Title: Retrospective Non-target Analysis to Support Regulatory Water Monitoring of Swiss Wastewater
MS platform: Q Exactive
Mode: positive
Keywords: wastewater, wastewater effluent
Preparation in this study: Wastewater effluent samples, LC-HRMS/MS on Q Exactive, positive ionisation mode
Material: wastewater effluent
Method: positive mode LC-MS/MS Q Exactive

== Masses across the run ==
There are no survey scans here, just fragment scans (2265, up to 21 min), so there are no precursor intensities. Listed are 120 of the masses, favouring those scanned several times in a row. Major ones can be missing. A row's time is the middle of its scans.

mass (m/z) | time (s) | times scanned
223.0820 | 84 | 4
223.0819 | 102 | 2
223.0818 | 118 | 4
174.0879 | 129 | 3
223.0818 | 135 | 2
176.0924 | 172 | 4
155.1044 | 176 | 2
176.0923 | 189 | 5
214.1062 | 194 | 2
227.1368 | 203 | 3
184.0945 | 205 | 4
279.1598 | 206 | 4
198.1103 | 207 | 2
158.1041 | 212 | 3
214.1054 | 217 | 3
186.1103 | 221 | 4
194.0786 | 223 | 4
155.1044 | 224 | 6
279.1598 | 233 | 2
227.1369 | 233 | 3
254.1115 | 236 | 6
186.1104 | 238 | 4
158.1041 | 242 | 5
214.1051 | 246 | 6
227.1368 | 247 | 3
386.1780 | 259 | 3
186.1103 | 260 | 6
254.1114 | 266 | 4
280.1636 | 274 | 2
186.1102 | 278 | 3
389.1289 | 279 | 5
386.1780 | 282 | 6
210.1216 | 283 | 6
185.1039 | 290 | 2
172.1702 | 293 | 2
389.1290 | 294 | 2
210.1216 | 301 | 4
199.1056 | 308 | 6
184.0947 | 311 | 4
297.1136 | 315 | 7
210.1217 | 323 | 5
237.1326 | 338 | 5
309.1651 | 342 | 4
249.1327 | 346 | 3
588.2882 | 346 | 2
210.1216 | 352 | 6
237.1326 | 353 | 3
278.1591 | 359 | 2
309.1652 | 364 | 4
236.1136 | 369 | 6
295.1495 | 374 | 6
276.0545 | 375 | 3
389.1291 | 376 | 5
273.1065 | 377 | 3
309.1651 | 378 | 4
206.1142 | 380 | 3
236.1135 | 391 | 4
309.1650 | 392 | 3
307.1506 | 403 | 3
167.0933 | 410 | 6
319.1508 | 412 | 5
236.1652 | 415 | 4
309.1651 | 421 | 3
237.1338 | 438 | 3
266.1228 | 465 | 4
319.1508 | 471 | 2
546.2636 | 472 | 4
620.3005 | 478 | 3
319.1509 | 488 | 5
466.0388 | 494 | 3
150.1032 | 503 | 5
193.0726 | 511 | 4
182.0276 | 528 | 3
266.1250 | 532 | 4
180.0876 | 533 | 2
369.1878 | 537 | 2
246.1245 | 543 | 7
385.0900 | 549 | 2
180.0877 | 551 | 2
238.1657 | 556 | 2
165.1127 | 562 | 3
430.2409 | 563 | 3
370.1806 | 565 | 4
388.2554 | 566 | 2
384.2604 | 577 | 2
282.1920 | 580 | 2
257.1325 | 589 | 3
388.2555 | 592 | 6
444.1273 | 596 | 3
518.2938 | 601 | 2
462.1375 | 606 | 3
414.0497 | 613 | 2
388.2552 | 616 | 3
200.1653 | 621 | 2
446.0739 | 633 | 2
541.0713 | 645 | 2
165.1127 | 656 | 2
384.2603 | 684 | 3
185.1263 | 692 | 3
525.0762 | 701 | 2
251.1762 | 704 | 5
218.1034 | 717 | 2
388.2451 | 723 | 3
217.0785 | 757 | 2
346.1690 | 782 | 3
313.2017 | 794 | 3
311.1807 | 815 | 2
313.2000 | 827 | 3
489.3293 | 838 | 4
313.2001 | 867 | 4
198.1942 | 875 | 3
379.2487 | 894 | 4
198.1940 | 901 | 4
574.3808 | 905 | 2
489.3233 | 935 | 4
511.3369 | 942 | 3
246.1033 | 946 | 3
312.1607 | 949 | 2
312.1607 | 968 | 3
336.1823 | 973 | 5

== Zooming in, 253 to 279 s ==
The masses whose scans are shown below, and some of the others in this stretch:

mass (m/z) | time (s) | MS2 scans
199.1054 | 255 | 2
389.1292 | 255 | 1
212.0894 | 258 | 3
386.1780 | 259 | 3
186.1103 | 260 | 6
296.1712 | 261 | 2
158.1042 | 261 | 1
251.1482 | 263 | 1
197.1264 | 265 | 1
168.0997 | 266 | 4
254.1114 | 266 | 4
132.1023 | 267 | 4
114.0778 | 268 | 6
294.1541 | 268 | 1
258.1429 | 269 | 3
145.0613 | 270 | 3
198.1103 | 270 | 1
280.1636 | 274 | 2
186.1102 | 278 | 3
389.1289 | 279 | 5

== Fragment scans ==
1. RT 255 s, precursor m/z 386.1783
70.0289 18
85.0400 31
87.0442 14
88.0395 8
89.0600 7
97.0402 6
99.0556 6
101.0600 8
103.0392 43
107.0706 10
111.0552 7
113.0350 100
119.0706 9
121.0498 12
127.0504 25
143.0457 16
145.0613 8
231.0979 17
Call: Tentative composition C13H28N3O10+. Estimated probability 0.55.
Assigned peaks:
  70.0289: C3H4NO+
  85.0400: C3H5N2O+
  87.0442: C4H7O2+
  88.0395: C3H6NO2+
  89.0600: C4H9O2+
  97.0402: C4H5N2O+
  99.0556: C4H7N2O+
  101.0600: C5H9O2+
  103.0392: C4H7O3+
  107.0706: C4H11O3+
  111.0552: C5H7N2O+
  113.0350: C4H5N2O2+
  119.0706: C5H11O3+
  121.0498: C4H9O4+
  127.0504: C5H7N2O2+
  143.0457: C5H7N2O3+
  145.0613: C5H9N2O3+

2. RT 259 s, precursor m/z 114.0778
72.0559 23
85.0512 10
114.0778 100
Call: Likely formula C3H7N5 ([M+H]+, ion C3H8N5+). Estimated probability 0.80.

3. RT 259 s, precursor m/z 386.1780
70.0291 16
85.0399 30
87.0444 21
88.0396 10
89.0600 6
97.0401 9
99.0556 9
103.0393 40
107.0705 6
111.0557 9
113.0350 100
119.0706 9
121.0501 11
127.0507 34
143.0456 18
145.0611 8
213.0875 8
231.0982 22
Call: Tentative composition C13H28N3O10+. Estimated probability 0.55.
Assigned peaks:
  70.0291: C3H4NO+
  85.0399: C3H5N2O+
  87.0444: C4H7O2+
  88.0396: C3H6NO2+
  89.0600: C4H9O2+
  97.0401: C4H5N2O+
  99.0556: C4H7N2O+
  103.0393: C4H7O3+
  107.0705: C4H11O3+
  111.0557: C5H7N2O+
  113.0350: C4H5N2O2+
  119.0706: C5H11O3+
  121.0501: C4H9O4+
  127.0507: C5H7N2O2+
  143.0456: C5H7N2O3+
  145.0611: C5H9N2O3+

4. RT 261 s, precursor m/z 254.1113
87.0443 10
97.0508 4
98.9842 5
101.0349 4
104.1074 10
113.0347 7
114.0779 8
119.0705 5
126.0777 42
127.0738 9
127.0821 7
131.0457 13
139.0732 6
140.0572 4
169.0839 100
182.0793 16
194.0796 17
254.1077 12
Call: Low-mass fragments fit 113.0347 C4H5N2O2+, 104.1074 C5H14NO+, 87.0443 C4H7O2+.

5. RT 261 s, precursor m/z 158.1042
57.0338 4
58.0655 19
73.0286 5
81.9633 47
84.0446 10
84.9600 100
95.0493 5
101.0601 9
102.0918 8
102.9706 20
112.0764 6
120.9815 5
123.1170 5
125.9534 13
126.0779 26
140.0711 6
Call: Tentative composition C5H12N5O+. This spectrum alone may not be enough to confirm it.

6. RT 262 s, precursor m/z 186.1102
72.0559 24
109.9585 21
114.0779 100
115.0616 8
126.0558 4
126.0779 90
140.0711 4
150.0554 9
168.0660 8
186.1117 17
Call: No confident match or formula.

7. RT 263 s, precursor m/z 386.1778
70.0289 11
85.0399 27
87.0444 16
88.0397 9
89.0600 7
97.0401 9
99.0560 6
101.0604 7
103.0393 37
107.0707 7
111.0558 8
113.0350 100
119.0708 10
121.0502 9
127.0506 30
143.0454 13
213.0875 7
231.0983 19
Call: Tentative composition C13H28N3O10+. Estimated probability 0.55.
Assigned peaks:
  70.0289: C3H4NO+
  85.0399: C3H5N2O+
  87.0444: C4H7O2+
  88.0397: C3H6NO2+
  89.0600: C4H9O2+
  97.0401: C4H5N2O+
  99.0560: C4H7N2O+
  101.0604: C5H9O2+
  103.0393: C4H7O3+
  107.0707: C4H11O3+
  111.0558: C5H7N2O+
  113.0350: C4H5N2O2+
  119.0708: C5H11O3+
  121.0502: C4H9O4+
  127.0506: C5H7N2O2+
  143.0454: C5H7N2O3+

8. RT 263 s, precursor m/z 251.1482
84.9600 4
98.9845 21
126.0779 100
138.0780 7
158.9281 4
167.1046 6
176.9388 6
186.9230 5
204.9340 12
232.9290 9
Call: Likely inorganic or metal-containing ion. A better scan would help confirm this. Estimated probability 0.78.

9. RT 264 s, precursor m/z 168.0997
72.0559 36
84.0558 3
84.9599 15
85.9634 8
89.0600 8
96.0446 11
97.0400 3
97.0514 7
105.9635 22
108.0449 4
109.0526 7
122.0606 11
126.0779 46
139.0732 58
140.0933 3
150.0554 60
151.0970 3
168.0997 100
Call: Tentative composition C5H10N7+. This spectrum alone may not be enough to confirm it. Estimated probability 0.82.
Assigned peaks:
  84.0558: C3H6N3+ (loss of C2H4N4)
  168.0997: precursor

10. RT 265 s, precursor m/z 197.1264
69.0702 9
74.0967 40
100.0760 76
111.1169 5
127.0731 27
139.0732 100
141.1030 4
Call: Low-mass fragments fit 100.0760 C5H10NO+, 74.0967 C4H12N+, 69.0702 C5H9+.

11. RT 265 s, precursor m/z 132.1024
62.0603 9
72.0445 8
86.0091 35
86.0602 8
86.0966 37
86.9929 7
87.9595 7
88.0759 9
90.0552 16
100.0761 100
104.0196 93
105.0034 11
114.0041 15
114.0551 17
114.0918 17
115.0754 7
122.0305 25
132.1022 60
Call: Likely formula C6H13NO2 ([M+H]+, ion C6H14NO2+).

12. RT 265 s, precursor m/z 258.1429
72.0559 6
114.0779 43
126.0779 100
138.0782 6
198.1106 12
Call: Tentative composition C7H16N9O2+. Estimated probability 0.55.
Assigned peaks:
  138.0782: C5H8N5+ (loss of C2H8N4O2)

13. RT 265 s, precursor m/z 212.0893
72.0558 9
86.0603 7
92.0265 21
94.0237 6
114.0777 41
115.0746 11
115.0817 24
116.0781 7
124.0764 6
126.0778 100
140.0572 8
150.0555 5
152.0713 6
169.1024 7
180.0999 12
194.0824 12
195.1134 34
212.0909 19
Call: Low-mass fragments fit 86.0603 C4H8NO+, 72.0558 C2H6N3+.

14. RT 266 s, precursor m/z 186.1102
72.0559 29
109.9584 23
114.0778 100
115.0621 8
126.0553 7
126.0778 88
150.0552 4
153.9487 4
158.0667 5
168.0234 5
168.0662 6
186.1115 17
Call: Low-mass fragments fit 126.0553 C6H8NO2+.

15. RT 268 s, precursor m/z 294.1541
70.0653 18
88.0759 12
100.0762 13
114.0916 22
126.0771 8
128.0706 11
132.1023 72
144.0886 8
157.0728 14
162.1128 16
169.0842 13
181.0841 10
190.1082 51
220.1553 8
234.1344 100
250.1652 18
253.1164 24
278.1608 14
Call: Precursor loses CO2 to 250.1652, C5H8O4 to 162.1128. Low-mass fragments fit 162.1128 C7H16NO3+, 132.1023 C6H14NO2+, 128.0706 C6H10NO2+, 114.0916 C6H12NO+, 100.0762 C5H10NO+, 88.0759 C4H10NO+, 70.0653 C4H8N+. Commonly read as 70.0653 (proline immonium), though other structures fit.

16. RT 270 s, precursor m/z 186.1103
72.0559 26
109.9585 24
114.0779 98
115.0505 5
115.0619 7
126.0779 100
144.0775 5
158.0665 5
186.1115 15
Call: Low-mass fragments fit 115.0505 C4H7N2O2+.

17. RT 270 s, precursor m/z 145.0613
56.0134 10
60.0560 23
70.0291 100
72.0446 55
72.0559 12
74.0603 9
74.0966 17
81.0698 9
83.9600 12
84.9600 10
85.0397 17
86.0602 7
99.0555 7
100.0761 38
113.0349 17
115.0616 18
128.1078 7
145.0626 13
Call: Likely formula C5H8N2O3 ([M+H]+, ion C5H9N2O3+). Estimated probability 0.86.
Assigned peaks:
  56.0134: C2H2NO+ (loss of C3H7NO2)
  70.0291: C3H4NO+ (loss of C2H5NO2)
  72.0446: C3H6NO+ (loss of C2H3NO2)
  74.0603: C3H8NO+ (loss of C2HNO2)
  85.0397: C3H5N2O+ (loss of C2H4O2)
  86.0602: C4H8NO+ (loss of CHNO2)
  99.0555: C4H7N2O+ (loss of CH2O2)
  113.0349: C4H5N2O2+ (loss of CH4O)
  145.0626: precursor

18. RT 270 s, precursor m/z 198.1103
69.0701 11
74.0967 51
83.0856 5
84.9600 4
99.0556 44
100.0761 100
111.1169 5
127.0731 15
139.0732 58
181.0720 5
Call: Low-mass fragments fit 100.0761 C5H10NO+, 83.0856 C6H11+, 74.0967 C4H12N+, 69.0701 C5H9+.

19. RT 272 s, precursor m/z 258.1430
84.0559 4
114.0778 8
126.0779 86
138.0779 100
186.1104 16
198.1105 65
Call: Tentative composition C7H16N9O2+. Estimated probability 0.54.
Assigned peaks:
  84.0559: C3H6N3+ (loss of C4H10N6O2)
  138.0779: C5H8N5+ (loss of C2H8N4O2)

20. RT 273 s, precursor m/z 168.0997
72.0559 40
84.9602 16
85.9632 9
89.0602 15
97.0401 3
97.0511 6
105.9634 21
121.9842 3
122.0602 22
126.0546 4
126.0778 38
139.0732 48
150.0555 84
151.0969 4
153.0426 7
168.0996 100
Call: Tentative composition C5H10N7+. This spectrum alone may not be enough to confirm it.

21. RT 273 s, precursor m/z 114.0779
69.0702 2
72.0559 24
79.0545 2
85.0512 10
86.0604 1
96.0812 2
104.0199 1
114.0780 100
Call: Likely formula C3H7N5 ([M+H]+, ion C3H8N5+). Estimated probability 0.98.
Possible structures for C3H7N5 [M+H]+ (probability):
  1,4-dihydro-1,3,5-triazine-2,6-diamine, NC1=NCN=C(N)N1, p=25%
  not listed, p=75%

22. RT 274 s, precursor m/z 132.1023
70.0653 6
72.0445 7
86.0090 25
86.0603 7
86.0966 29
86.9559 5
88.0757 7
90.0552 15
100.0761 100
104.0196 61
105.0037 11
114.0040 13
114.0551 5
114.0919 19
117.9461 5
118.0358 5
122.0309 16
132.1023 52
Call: Likely formula C6H13NO2 ([M+H]+, ion C6H14NO2+). Estimated probability 0.95.
Assigned peaks:
  70.0653: C4H8N+ (loss of C2H6O2)
  72.0445: C3H6NO+ (loss of C3H8O)
  86.0603: C4H8NO+ (loss of C2H6O)
  86.0966: C5H12N+ (loss of CH2O2)
  88.0757: C4H10NO+ (loss of C2H4O)
  90.0552: C3H8NO2+ (loss of C3H6)
  100.0761: C5H10NO+ (loss of CH4O)
  114.0919: C6H12NO+ (loss of H2O)
  132.1023: precursor

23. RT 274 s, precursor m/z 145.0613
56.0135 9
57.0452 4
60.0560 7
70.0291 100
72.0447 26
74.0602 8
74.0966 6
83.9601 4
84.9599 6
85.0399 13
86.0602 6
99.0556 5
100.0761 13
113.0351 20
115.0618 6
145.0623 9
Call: Likely formula C5H8N2O3 ([M+H]+, ion C5H9N2O3+). Estimated probability 0.87.
Assigned peaks:
  56.0135: C2H2NO+ (loss of C3H7NO2)
  57.0452: C2H5N2+ (loss of C3H4O3)
  70.0291: C3H4NO+ (loss of C2H5NO2)
  72.0447: C3H6NO+ (loss of C2H3NO2)
  74.0602: C3H8NO+ (loss of C2HNO2)
  85.0399: C3H5N2O+ (loss of C2H4O2)
  86.0602: C4H8NO+ (loss of CHNO2)
  99.0556: C4H7N2O+ (loss of CH2O2)
  113.0351: C4H5N2O2+ (loss of CH4O)
  145.0623: precursor

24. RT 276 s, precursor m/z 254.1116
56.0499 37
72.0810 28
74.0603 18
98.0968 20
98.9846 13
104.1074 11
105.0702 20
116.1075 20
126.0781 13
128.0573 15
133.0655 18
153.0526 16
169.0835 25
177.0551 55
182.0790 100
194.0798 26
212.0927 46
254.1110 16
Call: Low-mass fragments fit 116.1075 C6H14NO+, 104.1074 C5H14NO+, 98.0968 C6H12N+, 74.0603 C3H8NO+, 72.0810 C4H10N+, 56.0499 C3H6N+.

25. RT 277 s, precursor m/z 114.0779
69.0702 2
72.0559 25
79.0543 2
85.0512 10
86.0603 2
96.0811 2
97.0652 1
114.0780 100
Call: Likely formula C3H7N5 ([M+H]+, ion C3H8N5+). Estimated probability 0.98.
Possible structures for C3H7N5 [M+H]+ (probability):
  1,4-dihydro-1,3,5-triazine-2,6-diamine, NC1=NCN=C(N)N1, p=25%
  not listed, p=75%

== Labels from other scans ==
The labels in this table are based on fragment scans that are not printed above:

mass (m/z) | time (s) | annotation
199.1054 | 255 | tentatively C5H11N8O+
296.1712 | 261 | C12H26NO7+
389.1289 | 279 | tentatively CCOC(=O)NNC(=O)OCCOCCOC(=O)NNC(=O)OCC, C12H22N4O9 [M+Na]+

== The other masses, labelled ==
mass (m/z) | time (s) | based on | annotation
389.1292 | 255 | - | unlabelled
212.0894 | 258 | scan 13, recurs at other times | unlabelled (perhaps background, or a peak's tail)
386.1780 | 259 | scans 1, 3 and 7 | tentatively C13H28N3O10+
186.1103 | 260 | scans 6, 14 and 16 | unlabelled
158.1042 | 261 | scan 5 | tentatively C5H12N5O+
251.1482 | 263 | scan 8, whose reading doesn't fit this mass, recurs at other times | unlabelled (perhaps background, or a peak's tail)
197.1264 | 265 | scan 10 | unlabelled
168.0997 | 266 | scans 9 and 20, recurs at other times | tentatively C5H10N7+ (perhaps background, or a peak's tail)
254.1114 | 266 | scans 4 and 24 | unlabelled
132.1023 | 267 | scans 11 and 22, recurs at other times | probably C6H13NO2 [M+H]+ (perhaps background, or a peak's tail)
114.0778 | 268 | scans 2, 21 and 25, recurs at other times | probably C3H7N5 [M+H]+ (perhaps background, or a peak's tail)
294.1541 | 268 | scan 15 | unlabelled
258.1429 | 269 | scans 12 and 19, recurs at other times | tentatively C7H16N9O2+ (perhaps background, or a peak's tail)
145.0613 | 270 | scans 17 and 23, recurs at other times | probably C5H8N2O3 [M+H]+ (perhaps background, or a peak's tail)
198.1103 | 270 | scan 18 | unlabelled
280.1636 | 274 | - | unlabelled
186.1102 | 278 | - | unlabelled